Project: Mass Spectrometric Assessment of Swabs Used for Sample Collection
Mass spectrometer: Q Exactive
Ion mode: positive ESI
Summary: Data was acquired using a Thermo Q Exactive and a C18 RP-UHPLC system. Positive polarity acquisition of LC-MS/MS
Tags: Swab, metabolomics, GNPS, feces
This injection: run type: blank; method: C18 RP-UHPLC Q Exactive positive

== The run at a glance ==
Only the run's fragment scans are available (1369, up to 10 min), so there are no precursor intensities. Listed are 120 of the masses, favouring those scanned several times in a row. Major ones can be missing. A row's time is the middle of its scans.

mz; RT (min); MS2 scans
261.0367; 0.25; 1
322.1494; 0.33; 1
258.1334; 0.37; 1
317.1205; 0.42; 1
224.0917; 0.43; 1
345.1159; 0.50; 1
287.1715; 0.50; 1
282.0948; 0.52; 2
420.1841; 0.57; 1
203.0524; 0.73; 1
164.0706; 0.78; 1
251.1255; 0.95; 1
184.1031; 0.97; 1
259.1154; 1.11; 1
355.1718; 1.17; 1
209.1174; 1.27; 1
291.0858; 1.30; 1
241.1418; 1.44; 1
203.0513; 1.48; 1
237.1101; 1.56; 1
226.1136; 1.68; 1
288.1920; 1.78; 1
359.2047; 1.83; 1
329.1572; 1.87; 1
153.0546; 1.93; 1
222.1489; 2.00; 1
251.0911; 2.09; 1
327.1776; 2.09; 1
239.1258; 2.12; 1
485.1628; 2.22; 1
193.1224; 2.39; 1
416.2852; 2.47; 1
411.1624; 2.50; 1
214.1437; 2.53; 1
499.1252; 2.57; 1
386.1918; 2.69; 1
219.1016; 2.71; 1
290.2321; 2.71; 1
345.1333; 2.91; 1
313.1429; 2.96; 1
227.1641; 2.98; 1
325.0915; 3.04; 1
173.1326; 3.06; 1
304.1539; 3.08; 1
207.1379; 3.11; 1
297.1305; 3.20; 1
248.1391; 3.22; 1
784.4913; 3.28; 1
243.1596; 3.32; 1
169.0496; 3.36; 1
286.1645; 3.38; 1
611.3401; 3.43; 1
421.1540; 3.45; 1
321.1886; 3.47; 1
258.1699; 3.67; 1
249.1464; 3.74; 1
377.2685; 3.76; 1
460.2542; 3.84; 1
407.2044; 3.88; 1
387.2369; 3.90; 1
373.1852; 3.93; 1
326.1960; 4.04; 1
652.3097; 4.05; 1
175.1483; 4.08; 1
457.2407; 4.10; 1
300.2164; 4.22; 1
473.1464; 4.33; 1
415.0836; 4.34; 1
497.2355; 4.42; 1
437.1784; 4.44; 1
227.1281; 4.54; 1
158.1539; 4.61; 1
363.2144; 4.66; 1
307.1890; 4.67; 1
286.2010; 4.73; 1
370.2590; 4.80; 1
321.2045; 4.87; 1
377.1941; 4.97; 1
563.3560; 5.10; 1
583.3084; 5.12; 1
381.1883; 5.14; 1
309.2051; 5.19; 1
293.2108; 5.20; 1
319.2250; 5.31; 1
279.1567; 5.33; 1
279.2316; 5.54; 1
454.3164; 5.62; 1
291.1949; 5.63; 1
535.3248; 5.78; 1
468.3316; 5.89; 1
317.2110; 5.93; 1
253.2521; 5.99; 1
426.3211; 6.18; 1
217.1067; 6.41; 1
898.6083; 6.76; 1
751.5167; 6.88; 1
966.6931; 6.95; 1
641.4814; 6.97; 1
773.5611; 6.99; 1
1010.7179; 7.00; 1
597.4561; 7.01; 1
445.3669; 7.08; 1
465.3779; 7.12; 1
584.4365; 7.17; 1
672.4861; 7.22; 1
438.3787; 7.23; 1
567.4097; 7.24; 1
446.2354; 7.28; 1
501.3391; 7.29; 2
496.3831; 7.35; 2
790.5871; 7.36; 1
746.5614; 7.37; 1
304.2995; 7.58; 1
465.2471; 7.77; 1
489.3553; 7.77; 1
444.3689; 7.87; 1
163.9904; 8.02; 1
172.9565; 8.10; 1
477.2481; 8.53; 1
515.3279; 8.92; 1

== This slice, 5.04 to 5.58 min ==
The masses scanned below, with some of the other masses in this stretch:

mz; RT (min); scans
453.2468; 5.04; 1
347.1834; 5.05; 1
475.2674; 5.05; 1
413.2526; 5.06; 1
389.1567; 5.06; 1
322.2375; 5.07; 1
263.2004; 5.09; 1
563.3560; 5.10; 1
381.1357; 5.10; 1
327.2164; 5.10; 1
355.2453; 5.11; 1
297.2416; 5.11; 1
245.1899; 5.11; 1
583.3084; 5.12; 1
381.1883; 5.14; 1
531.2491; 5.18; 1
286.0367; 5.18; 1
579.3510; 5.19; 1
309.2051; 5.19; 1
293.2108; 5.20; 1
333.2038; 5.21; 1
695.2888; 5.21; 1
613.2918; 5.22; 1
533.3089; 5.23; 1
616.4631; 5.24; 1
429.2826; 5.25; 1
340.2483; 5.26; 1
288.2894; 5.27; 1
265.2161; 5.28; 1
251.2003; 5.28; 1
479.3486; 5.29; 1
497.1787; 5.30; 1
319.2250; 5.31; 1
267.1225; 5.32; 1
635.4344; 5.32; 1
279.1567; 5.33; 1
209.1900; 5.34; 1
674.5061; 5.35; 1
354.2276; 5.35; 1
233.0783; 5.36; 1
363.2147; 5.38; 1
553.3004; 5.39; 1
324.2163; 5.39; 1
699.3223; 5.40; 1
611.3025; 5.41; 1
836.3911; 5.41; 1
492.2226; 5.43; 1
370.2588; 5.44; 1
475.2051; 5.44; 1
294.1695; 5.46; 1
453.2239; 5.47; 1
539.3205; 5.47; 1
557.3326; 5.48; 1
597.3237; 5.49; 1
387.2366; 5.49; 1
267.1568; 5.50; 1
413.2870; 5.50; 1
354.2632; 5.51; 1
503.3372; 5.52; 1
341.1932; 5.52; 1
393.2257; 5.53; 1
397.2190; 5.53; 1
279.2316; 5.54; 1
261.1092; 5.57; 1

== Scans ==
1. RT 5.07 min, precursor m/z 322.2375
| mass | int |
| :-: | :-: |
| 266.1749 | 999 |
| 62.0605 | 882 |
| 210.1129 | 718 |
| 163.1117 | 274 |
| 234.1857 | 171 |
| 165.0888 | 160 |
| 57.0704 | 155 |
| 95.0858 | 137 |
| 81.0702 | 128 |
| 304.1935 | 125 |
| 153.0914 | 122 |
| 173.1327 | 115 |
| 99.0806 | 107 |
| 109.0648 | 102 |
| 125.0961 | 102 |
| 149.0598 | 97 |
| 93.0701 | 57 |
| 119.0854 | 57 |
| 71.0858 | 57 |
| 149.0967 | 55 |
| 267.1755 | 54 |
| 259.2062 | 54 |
Likely formula C19H31NO3 ([M+H]+, ion C19H32NO3+).
Ranked candidates for C19H31NO3 [M+H]+:
  CC(C)(C)c1cc(CCC(=O)NCCO)cc(C(C)(C)C)c1O (40%)
  CC(C)(C)c1cc(CCC(=O)OCCN)cc(C(C)(C)C)c1O (in silico) (5%)
  none of these (55%)
Fragment ions:
  266.1749 = C15H24NO3+ (C4H8 lost)
  259.2062 = C18H27O+ (CH5NO2 lost)
  234.1857 = C15H24NO+ (C4H8O2 lost)
  210.1129 = C11H16NO3+
  173.1327 = C13H17+
  163.1117 = C11H15O+
  153.0914 = C9H13O2+
  149.0967 = C10H13O+
  149.0598 = C9H9O2+
  125.0961 = C8H13O+
  119.0854 = C9H11+
  109.0648 = C7H9O+
  99.0806 = C6H11O+
  95.0858 = C7H11+
  93.0701 = C7H9+
  81.0702 = C6H9+
  71.0858 = C5H11+
  62.0605 = C2H8NO+
  57.0704 = C4H9+

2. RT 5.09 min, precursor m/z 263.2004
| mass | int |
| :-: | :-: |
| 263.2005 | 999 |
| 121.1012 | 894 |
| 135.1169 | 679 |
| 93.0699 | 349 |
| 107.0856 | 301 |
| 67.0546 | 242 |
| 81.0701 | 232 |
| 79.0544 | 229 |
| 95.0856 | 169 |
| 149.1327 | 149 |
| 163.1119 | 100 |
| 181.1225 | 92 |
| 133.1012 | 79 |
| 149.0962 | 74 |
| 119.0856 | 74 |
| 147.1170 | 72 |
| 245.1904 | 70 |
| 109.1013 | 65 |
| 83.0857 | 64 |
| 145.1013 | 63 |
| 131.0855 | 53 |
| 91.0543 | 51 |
The ion is C17H27O2+.
Fragment ions:
  263.2005 = C17H27O2+ precursor
  245.1904 = C17H25O+ (H2O lost)
  181.1225 = C11H17O2+ (C6H10 lost)
  163.1119 = C11H15O+
  149.1327 = C11H17+
  149.0962 = C10H13O+
  147.1170 = C11H15+
  145.1013 = C11H13+
  135.1169 = C10H15+
  133.1012 = C10H13+
  131.0855 = C10H11+
  121.1012 = C9H13+
  119.0856 = C9H11+
  109.1013 = C8H13+
  107.0856 = C8H11+
  95.0856 = C7H11+
  93.0699 = C7H9+
  91.0543 = C7H7+
  83.0857 = C6H11+
  81.0701 = C6H9+
  79.0544 = C6H7+
  67.0546 = C5H7+

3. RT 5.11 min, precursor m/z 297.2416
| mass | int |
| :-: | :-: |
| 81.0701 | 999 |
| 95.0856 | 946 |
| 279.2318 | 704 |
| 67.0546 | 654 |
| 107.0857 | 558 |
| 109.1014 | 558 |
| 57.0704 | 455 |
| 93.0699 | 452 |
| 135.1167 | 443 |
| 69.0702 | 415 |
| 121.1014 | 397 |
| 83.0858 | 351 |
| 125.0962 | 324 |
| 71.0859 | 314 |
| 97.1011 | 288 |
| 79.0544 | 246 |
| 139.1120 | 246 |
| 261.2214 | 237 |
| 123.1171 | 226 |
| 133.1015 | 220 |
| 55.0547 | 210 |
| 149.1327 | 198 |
The ion is C18H33O3+.
Fragment ions:
  279.2318 = C18H31O2+ (H2O lost)
  261.2214 = C18H29O+ (2 H2O lost)
  149.1327 = C11H17+
  139.1120 = C9H15O+
  135.1167 = C10H15+
  133.1015 = C10H13+
  125.0962 = C8H13O+
  123.1171 = C9H15+
  121.1014 = C9H13+
  109.1014 = C8H13+
  107.0857 = C8H11+
  97.1011 = C7H13+
  95.0856 = C7H11+
  93.0699 = C7H9+
  83.0858 = C6H11+
  81.0701 = C6H9+
  79.0544 = C6H7+
  71.0859 = C5H11+
  69.0702 = C5H9+
  67.0546 = C5H7+
  57.0704 = C4H9+
  55.0547 = C4H7+

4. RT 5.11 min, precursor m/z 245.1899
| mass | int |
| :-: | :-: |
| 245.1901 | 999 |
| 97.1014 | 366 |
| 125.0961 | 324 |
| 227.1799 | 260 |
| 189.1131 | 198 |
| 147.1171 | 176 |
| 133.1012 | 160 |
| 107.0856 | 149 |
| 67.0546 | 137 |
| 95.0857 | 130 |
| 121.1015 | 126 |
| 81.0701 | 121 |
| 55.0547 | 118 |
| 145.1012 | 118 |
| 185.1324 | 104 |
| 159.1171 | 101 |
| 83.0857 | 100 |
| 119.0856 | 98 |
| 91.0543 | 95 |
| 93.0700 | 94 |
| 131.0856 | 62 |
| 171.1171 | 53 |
The ion is C17H25O+.
Fragment ions:
  245.1901 = C17H25O+ precursor
  227.1799 = C17H23+ (H2O lost)
  185.1324 = C14H17+ (C3H8O lost)
  171.1171 = C13H15+ (C4H10O lost)
  159.1171 = C12H15+ (C5H10O lost)
  147.1171 = C11H15+ (C6H10O lost)
  145.1012 = C11H13+
  133.1012 = C10H13+
  131.0856 = C10H11+
  125.0961 = C8H13O+
  121.1015 = C9H13+
  119.0856 = C9H11+
  107.0856 = C8H11+
  97.1014 = C7H13+
  95.0857 = C7H11+
  93.0700 = C7H9+
  91.0543 = C7H7+
  83.0857 = C6H11+
  81.0701 = C6H9+
  67.0546 = C5H7+
  55.0547 = C4H7+

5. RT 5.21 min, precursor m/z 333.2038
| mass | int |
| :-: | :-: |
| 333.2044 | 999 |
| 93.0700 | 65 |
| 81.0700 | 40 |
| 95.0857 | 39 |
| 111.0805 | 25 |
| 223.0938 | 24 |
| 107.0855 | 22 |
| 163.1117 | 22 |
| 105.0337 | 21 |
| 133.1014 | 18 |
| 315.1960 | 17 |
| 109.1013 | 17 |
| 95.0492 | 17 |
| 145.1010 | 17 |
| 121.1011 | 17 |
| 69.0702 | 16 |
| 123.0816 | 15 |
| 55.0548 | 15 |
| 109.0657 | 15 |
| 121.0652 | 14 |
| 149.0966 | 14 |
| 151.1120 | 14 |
The ion is C18H30NaO4+. Another ion of the same compound would help confirm this.
Fragment ions:
  333.2044 = C18H30NaO4+ precursor
  223.0938 = C10H16NaO4+
  163.1117 = C11H15O+
  151.1120 = C10H15O+
  149.0966 = C10H13O+
  145.1010 = C11H13+
  133.1014 = C10H13+
  121.1011 = C9H13+
  121.0652 = C8H9O+
  111.0805 = C7H11O+
  109.1013 = C8H13+
  109.0657 = C7H9O+
  107.0855 = C8H11+
  105.0337 = C7H5O+
  95.0857 = C7H11+
  95.0492 = C6H7O+
  93.0700 = C7H9+
  81.0700 = C6H9+
  69.0702 = C5H9+
  55.0548 = C4H7+

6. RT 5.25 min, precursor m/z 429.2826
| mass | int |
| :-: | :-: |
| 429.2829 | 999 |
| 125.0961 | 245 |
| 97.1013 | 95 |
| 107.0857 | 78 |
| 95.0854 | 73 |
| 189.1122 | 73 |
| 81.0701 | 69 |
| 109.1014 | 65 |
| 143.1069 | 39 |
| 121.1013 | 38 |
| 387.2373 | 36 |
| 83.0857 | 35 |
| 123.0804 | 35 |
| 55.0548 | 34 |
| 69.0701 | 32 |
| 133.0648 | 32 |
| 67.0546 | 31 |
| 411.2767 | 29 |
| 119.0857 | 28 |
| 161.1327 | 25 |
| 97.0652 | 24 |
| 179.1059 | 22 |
Best formula C23H40O7 as [M+H]+; not identified further.
Fragment ions:
  429.2829 = C23H41O7+ precursor
  387.2373 = C20H35O7+ (C3H6 lost)
  189.1122 = C9H17O4+
  179.1059 = C11H15O2+
  161.1327 = C12H17+
  143.1069 = C8H15O2+
  133.0648 = C9H9O+
  125.0961 = C8H13O+
  123.0804 = C8H11O+
  121.1013 = C9H13+
  119.0857 = C9H11+
  109.1014 = C8H13+
  107.0857 = C8H11+
  97.1013 = C7H13+
  97.0652 = C6H9O+
  95.0854 = C7H11+
  83.0857 = C6H11+
  81.0701 = C6H9+
  69.0701 = C5H9+
  67.0546 = C5H7+
  55.0548 = C4H7+

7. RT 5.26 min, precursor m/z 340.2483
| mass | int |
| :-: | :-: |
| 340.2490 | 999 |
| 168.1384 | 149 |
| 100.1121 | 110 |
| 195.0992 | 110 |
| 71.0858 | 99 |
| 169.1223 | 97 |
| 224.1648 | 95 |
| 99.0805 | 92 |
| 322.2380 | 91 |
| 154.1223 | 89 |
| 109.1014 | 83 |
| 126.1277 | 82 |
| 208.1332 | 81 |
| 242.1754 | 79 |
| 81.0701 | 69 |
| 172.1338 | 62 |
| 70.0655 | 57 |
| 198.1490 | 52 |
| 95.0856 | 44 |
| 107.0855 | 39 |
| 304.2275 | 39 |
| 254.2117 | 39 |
The ion is C19H34NO4+.
Fragment ions:
  340.2490 = C19H34NO4+ precursor
  322.2380 = C19H32NO3+ (H2O lost)
  304.2275 = C19H30NO2+ (2 H2O lost)
  254.2117 = C15H28NO2+ (C4H6O2 lost)
  242.1754 = C13H24NO3+ (C6H10O lost)
  224.1648 = C13H22NO2+
  208.1332 = C12H18NO2+
  198.1490 = C11H20NO2+
  172.1338 = C9H18NO2+
  169.1223 = C10H17O2+
  168.1384 = C10H18NO+
  154.1223 = C9H16NO+
  126.1277 = C8H16N+
  109.1014 = C8H13+
  107.0855 = C8H11+
  100.1121 = C6H14N+
  99.0805 = C6H11O+
  95.0856 = C7H11+
  81.0701 = C6H9+
  71.0858 = C5H11+
  70.0655 = C4H8N+

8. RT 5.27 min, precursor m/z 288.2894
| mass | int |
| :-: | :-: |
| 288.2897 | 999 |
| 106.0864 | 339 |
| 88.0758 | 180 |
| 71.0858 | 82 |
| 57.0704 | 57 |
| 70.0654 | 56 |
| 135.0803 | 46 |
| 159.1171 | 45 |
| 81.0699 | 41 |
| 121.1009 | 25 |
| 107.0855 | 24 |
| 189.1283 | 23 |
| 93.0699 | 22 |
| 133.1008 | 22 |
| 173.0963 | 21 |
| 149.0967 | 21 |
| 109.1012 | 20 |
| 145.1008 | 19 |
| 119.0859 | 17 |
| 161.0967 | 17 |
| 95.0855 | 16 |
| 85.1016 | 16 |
The ion is C17H38NO2+.
Fragment ions:
  288.2897 = C17H38NO2+ precursor
  121.1009 = C9H13+
  109.1012 = C8H13+
  107.0855 = C8H11+
  95.0855 = C7H11+
  93.0699 = C7H9+
  85.1016 = C6H13+
  81.0699 = C6H9+
  71.0858 = C5H11+
  57.0704 = C4H9+

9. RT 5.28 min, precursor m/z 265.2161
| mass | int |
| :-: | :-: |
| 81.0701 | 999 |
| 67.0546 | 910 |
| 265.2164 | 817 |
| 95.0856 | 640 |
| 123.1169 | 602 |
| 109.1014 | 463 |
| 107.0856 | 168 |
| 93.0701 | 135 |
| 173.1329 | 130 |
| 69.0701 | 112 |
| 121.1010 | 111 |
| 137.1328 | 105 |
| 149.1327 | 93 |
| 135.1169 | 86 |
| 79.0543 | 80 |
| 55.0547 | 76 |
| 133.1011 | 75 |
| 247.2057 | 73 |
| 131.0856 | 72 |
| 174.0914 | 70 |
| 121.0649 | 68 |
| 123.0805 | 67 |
The ion is C17H29O2+.
Fragment ions:
  265.2164 = C17H29O2+ precursor
  247.2057 = C17H27O+ (H2O lost)
  149.1327 = C11H17+
  137.1328 = C10H17+
  135.1169 = C10H15+
  133.1011 = C10H13+
  131.0856 = C10H11+
  123.1169 = C9H15+
  123.0805 = C8H11O+
  121.1010 = C9H13+
  121.0649 = C8H9O+
  109.1014 = C8H13+
  107.0856 = C8H11+
  95.0856 = C7H11+
  93.0701 = C7H9+
  81.0701 = C6H9+
  79.0543 = C6H7+
  69.0701 = C5H9+
  67.0546 = C5H7+
  55.0547 = C4H7+

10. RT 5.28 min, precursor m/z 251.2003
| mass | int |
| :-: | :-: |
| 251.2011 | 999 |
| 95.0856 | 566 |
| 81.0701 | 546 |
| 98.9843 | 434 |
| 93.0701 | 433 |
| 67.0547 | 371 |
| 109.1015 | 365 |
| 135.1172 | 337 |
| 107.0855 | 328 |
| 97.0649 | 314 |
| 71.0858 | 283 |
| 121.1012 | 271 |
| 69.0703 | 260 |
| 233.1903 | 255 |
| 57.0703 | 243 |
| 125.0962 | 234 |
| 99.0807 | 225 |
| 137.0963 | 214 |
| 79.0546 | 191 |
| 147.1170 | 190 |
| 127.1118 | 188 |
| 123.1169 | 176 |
The ion is C16H27O2+. Class: Fatty Acyls.
Fragment ions:
  251.2011 = C16H27O2+ precursor
  233.1903 = C16H25O+ (H2O lost)
  147.1170 = C11H15+
  137.0963 = C9H13O+
  135.1172 = C10H15+
  127.1118 = C8H15O+
  125.0962 = C8H13O+
  123.1169 = C9H15+
  121.1012 = C9H13+
  109.1015 = C8H13+
  107.0855 = C8H11+
  99.0807 = C6H11O+
  97.0649 = C6H9O+
  95.0856 = C7H11+
  93.0701 = C7H9+
  81.0701 = C6H9+
  79.0546 = C6H7+
  71.0858 = C5H11+
  69.0703 = C5H9+
  67.0547 = C5H7+
  57.0703 = C4H9+

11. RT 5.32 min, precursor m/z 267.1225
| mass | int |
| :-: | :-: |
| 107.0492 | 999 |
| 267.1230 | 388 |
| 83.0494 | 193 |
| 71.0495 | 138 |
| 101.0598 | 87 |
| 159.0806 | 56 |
Level 3: related to the [M+H-H2O]+ ion of Phomopsolid B, CC=C(C)C(=O)OC1C=CC(=O)OC1C=CC(O)C(C)O, with -C (-12.0000 Da). 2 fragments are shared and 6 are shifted. Ion formula C14H19O5+. Treat the relationship as a lead only.
Fragment ions:
  267.1230 = C14H19O5+ precursor
  107.0492 = C7H7O+
  101.0598 = C5H9O2+
  83.0494 = C5H7O+
  71.0495 = C4H7O+

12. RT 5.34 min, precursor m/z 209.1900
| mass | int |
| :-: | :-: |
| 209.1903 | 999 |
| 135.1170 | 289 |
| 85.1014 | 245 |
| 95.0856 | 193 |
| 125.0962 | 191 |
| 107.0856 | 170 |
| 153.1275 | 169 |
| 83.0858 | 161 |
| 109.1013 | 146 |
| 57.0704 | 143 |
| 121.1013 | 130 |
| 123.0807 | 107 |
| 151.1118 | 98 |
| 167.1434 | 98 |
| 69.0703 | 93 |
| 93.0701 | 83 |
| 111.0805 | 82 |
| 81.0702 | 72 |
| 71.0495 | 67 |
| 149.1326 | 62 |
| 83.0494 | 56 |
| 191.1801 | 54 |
The ion is C14H25O+.
Fragment ions:
  209.1903 = C14H25O+ precursor
  191.1801 = C14H23+ (H2O lost)
  167.1434 = C11H19O+ (C3H6 lost)
  153.1275 = C10H17O+ (C4H8 lost)
  151.1118 = C10H15O+ (C4H10 lost)
  149.1326 = C11H17+ (C3H8O lost)
  135.1170 = C10H15+ (C4H10O lost)
  125.0962 = C8H13O+ (C6H12 lost)
  123.0807 = C8H11O+ (C6H14 lost)
  121.1013 = C9H13+ (C5H12O lost)
  111.0805 = C7H11O+ (C7H14 lost)
  109.1013 = C8H13+
  107.0856 = C8H11+
  95.0856 = C7H11+
  93.0701 = C7H9+
  85.1014 = C6H13+
  83.0858 = C6H11+
  83.0494 = C5H7O+
  81.0702 = C6H9+
  71.0495 = C4H7O+
  69.0703 = C5H9+
  57.0704 = C4H9+

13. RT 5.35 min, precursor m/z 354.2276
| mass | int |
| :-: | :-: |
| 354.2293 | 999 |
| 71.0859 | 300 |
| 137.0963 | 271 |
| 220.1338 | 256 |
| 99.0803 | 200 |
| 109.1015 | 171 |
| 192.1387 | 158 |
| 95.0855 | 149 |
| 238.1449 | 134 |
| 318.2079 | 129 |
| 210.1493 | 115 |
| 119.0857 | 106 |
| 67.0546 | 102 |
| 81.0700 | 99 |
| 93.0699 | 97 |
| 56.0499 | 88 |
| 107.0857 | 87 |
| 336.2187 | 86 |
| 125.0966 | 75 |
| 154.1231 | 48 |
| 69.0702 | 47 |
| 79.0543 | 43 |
Tentative composition C19H32NO5+.
Fragment ions:
  354.2293 = C19H32NO5+ precursor
  238.1449 = C13H20NO3+
  220.1338 = C13H18NO2+
  210.1493 = C12H20NO2+
  192.1387 = C12H18NO+
  154.1231 = C9H16NO+
  137.0963 = C9H13O+
  125.0966 = C8H13O+
  119.0857 = C9H11+
  109.1015 = C8H13+
  107.0857 = C8H11+
  99.0803 = C6H11O+
  95.0855 = C7H11+
  93.0699 = C7H9+
  81.0700 = C6H9+
  79.0543 = C6H7+
  71.0859 = C5H11+
  69.0702 = C5H9+
  67.0546 = C5H7+
  56.0499 = C3H6N+

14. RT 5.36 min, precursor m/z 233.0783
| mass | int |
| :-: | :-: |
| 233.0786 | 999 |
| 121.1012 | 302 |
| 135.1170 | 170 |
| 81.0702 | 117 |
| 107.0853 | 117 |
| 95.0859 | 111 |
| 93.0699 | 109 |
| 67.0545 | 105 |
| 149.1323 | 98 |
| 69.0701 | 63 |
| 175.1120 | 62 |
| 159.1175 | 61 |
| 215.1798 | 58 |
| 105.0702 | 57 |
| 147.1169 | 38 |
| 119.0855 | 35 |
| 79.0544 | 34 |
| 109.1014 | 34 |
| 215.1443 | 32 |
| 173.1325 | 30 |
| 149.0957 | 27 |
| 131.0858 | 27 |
Likely formula C11H14O4 ([M+Na]+, ion C11H14NaO4+).
Fragment ions:
  233.0786 = C11H14NaO4+ precursor
  149.0957 = C10H13O+ (CHNaO3 lost)
  131.0858 = C10H11+
  121.1012 = C9H13+
  119.0855 = C9H11+
  109.1014 = C8H13+
  107.0853 = C8H11+
  105.0702 = C8H9+
  95.0859 = C7H11+
  93.0699 = C7H9+
  81.0702 = C6H9+
  79.0544 = C6H7+
  69.0701 = C5H9+
  67.0545 = C5H7+

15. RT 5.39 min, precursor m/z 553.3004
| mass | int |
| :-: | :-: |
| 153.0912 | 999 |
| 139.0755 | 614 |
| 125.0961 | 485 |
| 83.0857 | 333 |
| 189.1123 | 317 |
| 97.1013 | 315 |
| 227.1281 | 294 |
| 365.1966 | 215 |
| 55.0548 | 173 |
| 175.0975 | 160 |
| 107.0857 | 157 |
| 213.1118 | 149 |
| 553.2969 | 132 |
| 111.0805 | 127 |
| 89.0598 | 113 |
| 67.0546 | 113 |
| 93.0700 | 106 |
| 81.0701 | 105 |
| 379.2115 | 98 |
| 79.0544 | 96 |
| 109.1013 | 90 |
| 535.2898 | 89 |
Tentative composition C29H45O10+. Another ion of the same compound would help confirm this.
Fragment ions:
  553.2969 = C29H45O10+ precursor
  535.2898 = C29H43O9+ (H2O lost)
  379.2115 = C21H31O6+
  365.1966 = C20H29O6+
  227.1281 = C12H19O4+
  213.1118 = C11H17O4+
  189.1123 = C9H17O4+
  175.0975 = C8H15O4+
  153.0912 = C9H13O2+
  139.0755 = C8H11O2+
  125.0961 = C8H13O+
  111.0805 = C7H11O+
  109.1013 = C8H13+
  107.0857 = C8H11+
  97.1013 = C7H13+
  93.0700 = C7H9+
  89.0598 = C4H9O2+
  83.0857 = C6H11+
  81.0701 = C6H9+
  79.0544 = C6H7+
  67.0546 = C5H7+
  55.0548 = C4H7+

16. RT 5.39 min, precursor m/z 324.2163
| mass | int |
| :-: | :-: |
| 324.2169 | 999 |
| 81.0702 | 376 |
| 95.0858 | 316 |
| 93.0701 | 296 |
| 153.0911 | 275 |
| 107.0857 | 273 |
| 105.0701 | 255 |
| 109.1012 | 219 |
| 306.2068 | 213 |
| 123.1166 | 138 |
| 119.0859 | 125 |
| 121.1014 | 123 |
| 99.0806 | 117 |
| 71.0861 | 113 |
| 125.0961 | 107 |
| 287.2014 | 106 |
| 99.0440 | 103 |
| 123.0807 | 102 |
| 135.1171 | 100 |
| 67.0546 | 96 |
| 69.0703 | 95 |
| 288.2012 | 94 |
The ion is C18H30NO4+.
Fragment ions:
  324.2169 = C18H30NO4+ precursor
  306.2068 = C18H28NO3+ (H2O lost)
  153.0911 = C9H13O2+
  135.1171 = C10H15+
  125.0961 = C8H13O+
  123.1166 = C9H15+
  123.0807 = C8H11O+
  121.1014 = C9H13+
  119.0859 = C9H11+
  109.1012 = C8H13+
  107.0857 = C8H11+
  105.0701 = C8H9+
  99.0806 = C6H11O+
  99.0440 = C5H7O2+
  95.0858 = C7H11+
  93.0701 = C7H9+
  81.0702 = C6H9+
  71.0861 = C5H11+
  69.0703 = C5H9+
  67.0546 = C5H7+

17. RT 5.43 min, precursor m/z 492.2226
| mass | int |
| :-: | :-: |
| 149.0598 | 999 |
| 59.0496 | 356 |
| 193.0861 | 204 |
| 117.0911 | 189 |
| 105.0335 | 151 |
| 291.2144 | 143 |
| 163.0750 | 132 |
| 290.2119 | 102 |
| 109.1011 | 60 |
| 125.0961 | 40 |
Likely formula C25H30O9 ([M+NH4]+, ion C25H34NO9+).
Fragment ions:
  290.2119 = C18H28NO2+
  193.0861 = C11H13O3+
  163.0750 = C10H11O2+
  149.0598 = C9H9O2+
  125.0961 = C8H13O+
  117.0911 = C6H13O2+
  109.1011 = C8H13+
  105.0335 = C7H5O+
  59.0496 = C3H7O+

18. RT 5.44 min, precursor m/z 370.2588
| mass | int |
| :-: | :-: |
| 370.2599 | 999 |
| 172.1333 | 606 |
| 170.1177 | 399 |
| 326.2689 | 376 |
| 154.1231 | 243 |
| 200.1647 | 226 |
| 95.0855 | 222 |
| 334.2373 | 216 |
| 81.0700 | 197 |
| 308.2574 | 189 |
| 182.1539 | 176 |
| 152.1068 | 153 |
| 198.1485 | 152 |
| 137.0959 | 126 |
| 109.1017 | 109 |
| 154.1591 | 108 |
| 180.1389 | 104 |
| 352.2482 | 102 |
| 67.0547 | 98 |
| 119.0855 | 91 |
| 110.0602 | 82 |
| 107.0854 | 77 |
Tentative composition C20H36NO5+.
Fragment ions:
  370.2599 = C20H36NO5+ precursor
  352.2482 = C20H34NO4+ (H2O lost)
  334.2373 = C20H32NO3+ (2 H2O lost)
  326.2689 = C19H36NO3+ (CO2 lost)
  308.2574 = C19H34NO2+ (CH2O3 lost)
  200.1647 = C11H22NO2+
  198.1485 = C11H20NO2+
  182.1539 = C11H20NO+
  180.1389 = C11H18NO+
  172.1333 = C9H18NO2+
  170.1177 = C9H16NO2+
  154.1591 = C10H20N+
  154.1231 = C9H16NO+
  152.1068 = C9H14NO+
  137.0959 = C9H13O+
  119.0855 = C9H11+
  110.0602 = C6H8NO+
  109.1017 = C8H13+
  107.0854 = C8H11+
  95.0855 = C7H11+
  81.0700 = C6H9+
  67.0547 = C5H7+

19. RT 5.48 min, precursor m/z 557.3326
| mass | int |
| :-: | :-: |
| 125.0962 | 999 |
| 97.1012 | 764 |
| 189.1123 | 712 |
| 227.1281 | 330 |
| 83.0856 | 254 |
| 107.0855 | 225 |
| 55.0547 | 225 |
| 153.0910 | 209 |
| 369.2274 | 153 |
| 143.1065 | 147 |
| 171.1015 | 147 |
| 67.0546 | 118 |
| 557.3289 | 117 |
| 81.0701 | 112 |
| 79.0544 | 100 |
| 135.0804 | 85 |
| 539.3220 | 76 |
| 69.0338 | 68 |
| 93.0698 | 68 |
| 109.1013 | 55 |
The ion is C29H49O10+.
Fragment ions:
  557.3289 = C29H49O10+ precursor
  539.3220 = C29H47O9+ (H2O lost)
  369.2274 = C20H33O6+
  227.1281 = C12H19O4+
  189.1123 = C9H17O4+
  171.1015 = C9H15O3+
  153.0910 = C9H13O2+
  143.1065 = C8H15O2+
  135.0804 = C9H11O+
  125.0962 = C8H13O+
  109.1013 = C8H13+
  107.0855 = C8H11+
  97.1012 = C7H13+
  93.0698 = C7H9+
  83.0856 = C6H11+
  81.0701 = C6H9+
  79.0544 = C6H7+
  69.0338 = C4H5O+
  67.0546 = C5H7+
  55.0547 = C4H7+

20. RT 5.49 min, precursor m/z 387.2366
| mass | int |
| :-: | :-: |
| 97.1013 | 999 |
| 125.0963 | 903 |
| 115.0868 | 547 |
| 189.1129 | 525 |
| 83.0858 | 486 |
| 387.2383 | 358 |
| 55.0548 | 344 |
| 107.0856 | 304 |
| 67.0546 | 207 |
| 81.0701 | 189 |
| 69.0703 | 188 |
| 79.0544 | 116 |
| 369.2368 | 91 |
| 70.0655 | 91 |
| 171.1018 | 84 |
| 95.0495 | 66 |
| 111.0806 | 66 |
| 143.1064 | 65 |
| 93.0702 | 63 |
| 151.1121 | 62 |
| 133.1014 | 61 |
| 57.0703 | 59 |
The ion is C20H35O7+.
Fragment ions:
  387.2383 = C20H35O7+ precursor
  189.1129 = C9H17O4+
  171.1018 = C9H15O3+
  151.1121 = C10H15O+
  143.1064 = C8H15O2+
  133.1014 = C10H13+
  125.0963 = C8H13O+
  111.0806 = C7H11O+
  107.0856 = C8H11+
  97.1013 = C7H13+
  95.0495 = C6H7O+
  93.0702 = C7H9+
  83.0858 = C6H11+
  81.0701 = C6H9+
  79.0544 = C6H7+
  69.0703 = C5H9+
  67.0546 = C5H7+
  57.0703 = C4H9+
  55.0548 = C4H7+

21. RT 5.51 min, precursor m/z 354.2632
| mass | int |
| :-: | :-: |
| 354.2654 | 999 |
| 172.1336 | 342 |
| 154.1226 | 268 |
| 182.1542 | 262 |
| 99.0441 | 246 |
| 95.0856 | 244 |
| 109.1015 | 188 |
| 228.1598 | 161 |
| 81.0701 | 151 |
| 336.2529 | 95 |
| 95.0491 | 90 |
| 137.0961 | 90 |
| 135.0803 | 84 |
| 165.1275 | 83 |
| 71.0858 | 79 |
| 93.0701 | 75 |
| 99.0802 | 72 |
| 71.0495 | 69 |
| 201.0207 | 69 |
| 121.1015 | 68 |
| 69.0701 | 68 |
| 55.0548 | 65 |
The ion is C20H36NO4+.
Fragment ions:
  354.2654 = C20H36NO4+ precursor
  336.2529 = C20H34NO3+ (H2O lost)
  228.1598 = C12H22NO3+
  182.1542 = C11H20NO+
  172.1336 = C9H18NO2+
  165.1275 = C11H17O+
  154.1226 = C9H16NO+
  137.0961 = C9H13O+
  135.0803 = C9H11O+
  121.1015 = C9H13+
  109.1015 = C8H13+
  99.0802 = C6H11O+
  99.0441 = C5H7O2+
  95.0856 = C7H11+
  95.0491 = C6H7O+
  93.0701 = C7H9+
  81.0701 = C6H9+
  71.0858 = C5H11+
  71.0495 = C4H7O+
  69.0701 = C5H9+
  55.0548 = C4H7+

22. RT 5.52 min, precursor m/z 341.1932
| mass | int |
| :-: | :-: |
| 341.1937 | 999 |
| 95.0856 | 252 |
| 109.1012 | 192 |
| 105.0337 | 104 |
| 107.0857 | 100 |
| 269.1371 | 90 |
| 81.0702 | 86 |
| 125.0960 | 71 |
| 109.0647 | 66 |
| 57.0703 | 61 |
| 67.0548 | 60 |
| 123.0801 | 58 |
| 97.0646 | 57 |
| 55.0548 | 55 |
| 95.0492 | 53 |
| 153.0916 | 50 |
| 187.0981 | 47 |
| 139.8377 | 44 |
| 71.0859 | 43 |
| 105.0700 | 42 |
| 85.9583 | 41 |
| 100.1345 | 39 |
[M+H-H2O]+ of C22H30O2S; best candidate, uncertain: Salirasib, CC(C)=CCCC(C)=CCCC(C)=CCSc1ccccc1C(=O)O.
Ranked candidates for C22H30O2S [M+H-H2O]+:
  Salirasib, CC(C)=CCCC(C)=CCCC(C)=CCSc1ccccc1C(=O)O (56%)
  none of these (44%)
Fragment ions:
  341.1937 = C22H29OS+ precursor
  125.0960 = C8H13O+
  123.0801 = C8H11O+
  109.1012 = C8H13+
  109.0647 = C7H9O+
  107.0857 = C8H11+
  105.0700 = C8H9+
  105.0337 = C7H5O+
  97.0646 = C6H9O+
  95.0856 = C7H11+
  95.0492 = C6H7O+
  81.0702 = C6H9+
  71.0859 = C5H11+
  67.0548 = C5H7+
  57.0703 = C4H9+
  55.0548 = C4H7+

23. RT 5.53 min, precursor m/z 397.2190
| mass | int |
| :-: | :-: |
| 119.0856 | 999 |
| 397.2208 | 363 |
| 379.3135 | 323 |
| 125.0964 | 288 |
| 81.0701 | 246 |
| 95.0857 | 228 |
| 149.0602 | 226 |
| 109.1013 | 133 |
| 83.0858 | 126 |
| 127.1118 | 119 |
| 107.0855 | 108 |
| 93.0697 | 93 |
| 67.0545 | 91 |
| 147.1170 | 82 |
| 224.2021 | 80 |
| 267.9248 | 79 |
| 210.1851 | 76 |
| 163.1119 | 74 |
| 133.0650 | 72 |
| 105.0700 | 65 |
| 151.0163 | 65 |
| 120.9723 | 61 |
By mass alone: 163.1119 C11H15O+, 147.1170 C11H15+, 127.1118 C8H15O+, 125.0964 C8H13O+, 119.0856 C9H11+, 109.1013 C8H13+, 107.0855 C8H11+, 105.0700 C8H9+, 95.0857 C7H11+, 93.0697 C7H9+, 83.0858 C6H11+, 81.0701 C6H9+, 67.0545 C5H7+.

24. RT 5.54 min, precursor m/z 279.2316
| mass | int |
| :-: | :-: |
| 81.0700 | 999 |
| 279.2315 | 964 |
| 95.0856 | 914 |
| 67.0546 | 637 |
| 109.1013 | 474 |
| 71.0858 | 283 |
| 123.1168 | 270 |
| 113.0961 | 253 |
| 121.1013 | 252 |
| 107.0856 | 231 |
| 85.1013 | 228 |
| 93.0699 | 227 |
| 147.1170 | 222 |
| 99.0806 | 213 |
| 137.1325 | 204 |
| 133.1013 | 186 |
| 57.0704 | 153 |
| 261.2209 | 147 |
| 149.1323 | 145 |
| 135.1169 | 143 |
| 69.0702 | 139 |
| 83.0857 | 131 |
The ion is C18H31O2+.
Fragment ions:
  279.2315 = C18H31O2+ precursor
  261.2209 = C18H29O+ (H2O lost)
  149.1323 = C11H17+
  147.1170 = C11H15+
  137.1325 = C10H17+
  135.1169 = C10H15+
  133.1013 = C10H13+
  123.1168 = C9H15+
  121.1013 = C9H13+
  113.0961 = C7H13O+
  109.1013 = C8H13+
  107.0856 = C8H11+
  99.0806 = C6H11O+
  95.0856 = C7H11+
  93.0699 = C7H9+
  85.1013 = C6H13+
  83.0857 = C6H11+
  81.0700 = C6H9+
  71.0858 = C5H11+
  69.0702 = C5H9+
  67.0546 = C5H7+
  57.0704 = C4H9+

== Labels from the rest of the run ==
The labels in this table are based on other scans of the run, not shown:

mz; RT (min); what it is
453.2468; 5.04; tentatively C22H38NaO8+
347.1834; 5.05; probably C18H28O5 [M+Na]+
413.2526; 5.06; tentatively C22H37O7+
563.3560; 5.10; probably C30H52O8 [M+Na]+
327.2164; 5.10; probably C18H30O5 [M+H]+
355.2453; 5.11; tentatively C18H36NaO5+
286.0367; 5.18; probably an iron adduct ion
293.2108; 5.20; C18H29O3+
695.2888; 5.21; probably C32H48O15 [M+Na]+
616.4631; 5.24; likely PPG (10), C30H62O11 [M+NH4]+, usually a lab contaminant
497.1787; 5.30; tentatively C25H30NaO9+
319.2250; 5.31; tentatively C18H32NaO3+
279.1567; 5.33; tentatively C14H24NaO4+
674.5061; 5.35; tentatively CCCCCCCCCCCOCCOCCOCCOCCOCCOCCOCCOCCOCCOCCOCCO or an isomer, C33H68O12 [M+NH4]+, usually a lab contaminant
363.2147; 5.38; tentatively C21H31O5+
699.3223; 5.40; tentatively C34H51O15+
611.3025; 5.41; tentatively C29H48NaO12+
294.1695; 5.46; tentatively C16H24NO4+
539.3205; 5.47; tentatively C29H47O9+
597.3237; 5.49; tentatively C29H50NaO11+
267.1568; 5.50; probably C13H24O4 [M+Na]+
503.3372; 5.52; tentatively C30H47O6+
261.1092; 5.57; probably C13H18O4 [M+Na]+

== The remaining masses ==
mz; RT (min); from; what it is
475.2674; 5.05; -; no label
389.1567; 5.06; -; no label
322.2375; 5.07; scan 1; probably C19H31NO3 [M+H]+
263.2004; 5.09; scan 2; C17H27O2+
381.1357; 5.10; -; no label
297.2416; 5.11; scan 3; C18H33O3+
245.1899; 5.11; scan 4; C17H25O+
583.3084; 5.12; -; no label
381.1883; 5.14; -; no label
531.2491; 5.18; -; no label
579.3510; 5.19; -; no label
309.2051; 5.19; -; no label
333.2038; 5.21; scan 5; probably C18H30NaO4+
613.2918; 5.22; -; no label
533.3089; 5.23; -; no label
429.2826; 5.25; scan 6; probably C23H40O7 [M+H]+
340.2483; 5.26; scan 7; C19H34NO4+
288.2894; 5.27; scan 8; C17H38NO2+
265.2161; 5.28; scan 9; C17H29O2+
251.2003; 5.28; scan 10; C16H27O2+
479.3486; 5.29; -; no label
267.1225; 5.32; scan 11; C14H19O5+
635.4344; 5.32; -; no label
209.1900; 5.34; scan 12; C14H25O+
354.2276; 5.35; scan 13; tentatively C19H32NO5+
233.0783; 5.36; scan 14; probably C11H14O4 [M+Na]+
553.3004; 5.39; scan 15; tentatively C29H45O10+
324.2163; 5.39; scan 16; C18H30NO4+
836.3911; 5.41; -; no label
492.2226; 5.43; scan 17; probably C25H30O9 [M+NH4]+
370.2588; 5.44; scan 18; tentatively C20H36NO5+
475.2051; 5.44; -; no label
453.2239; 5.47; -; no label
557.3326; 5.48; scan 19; C29H49O10+
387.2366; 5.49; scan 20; C20H35O7+
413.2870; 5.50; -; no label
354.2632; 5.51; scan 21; C20H36NO4+
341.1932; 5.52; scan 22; tentatively Salirasib, C22H30O2S [M+H-H2O]+
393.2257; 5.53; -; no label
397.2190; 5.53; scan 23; no label
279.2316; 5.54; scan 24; C18H31O2+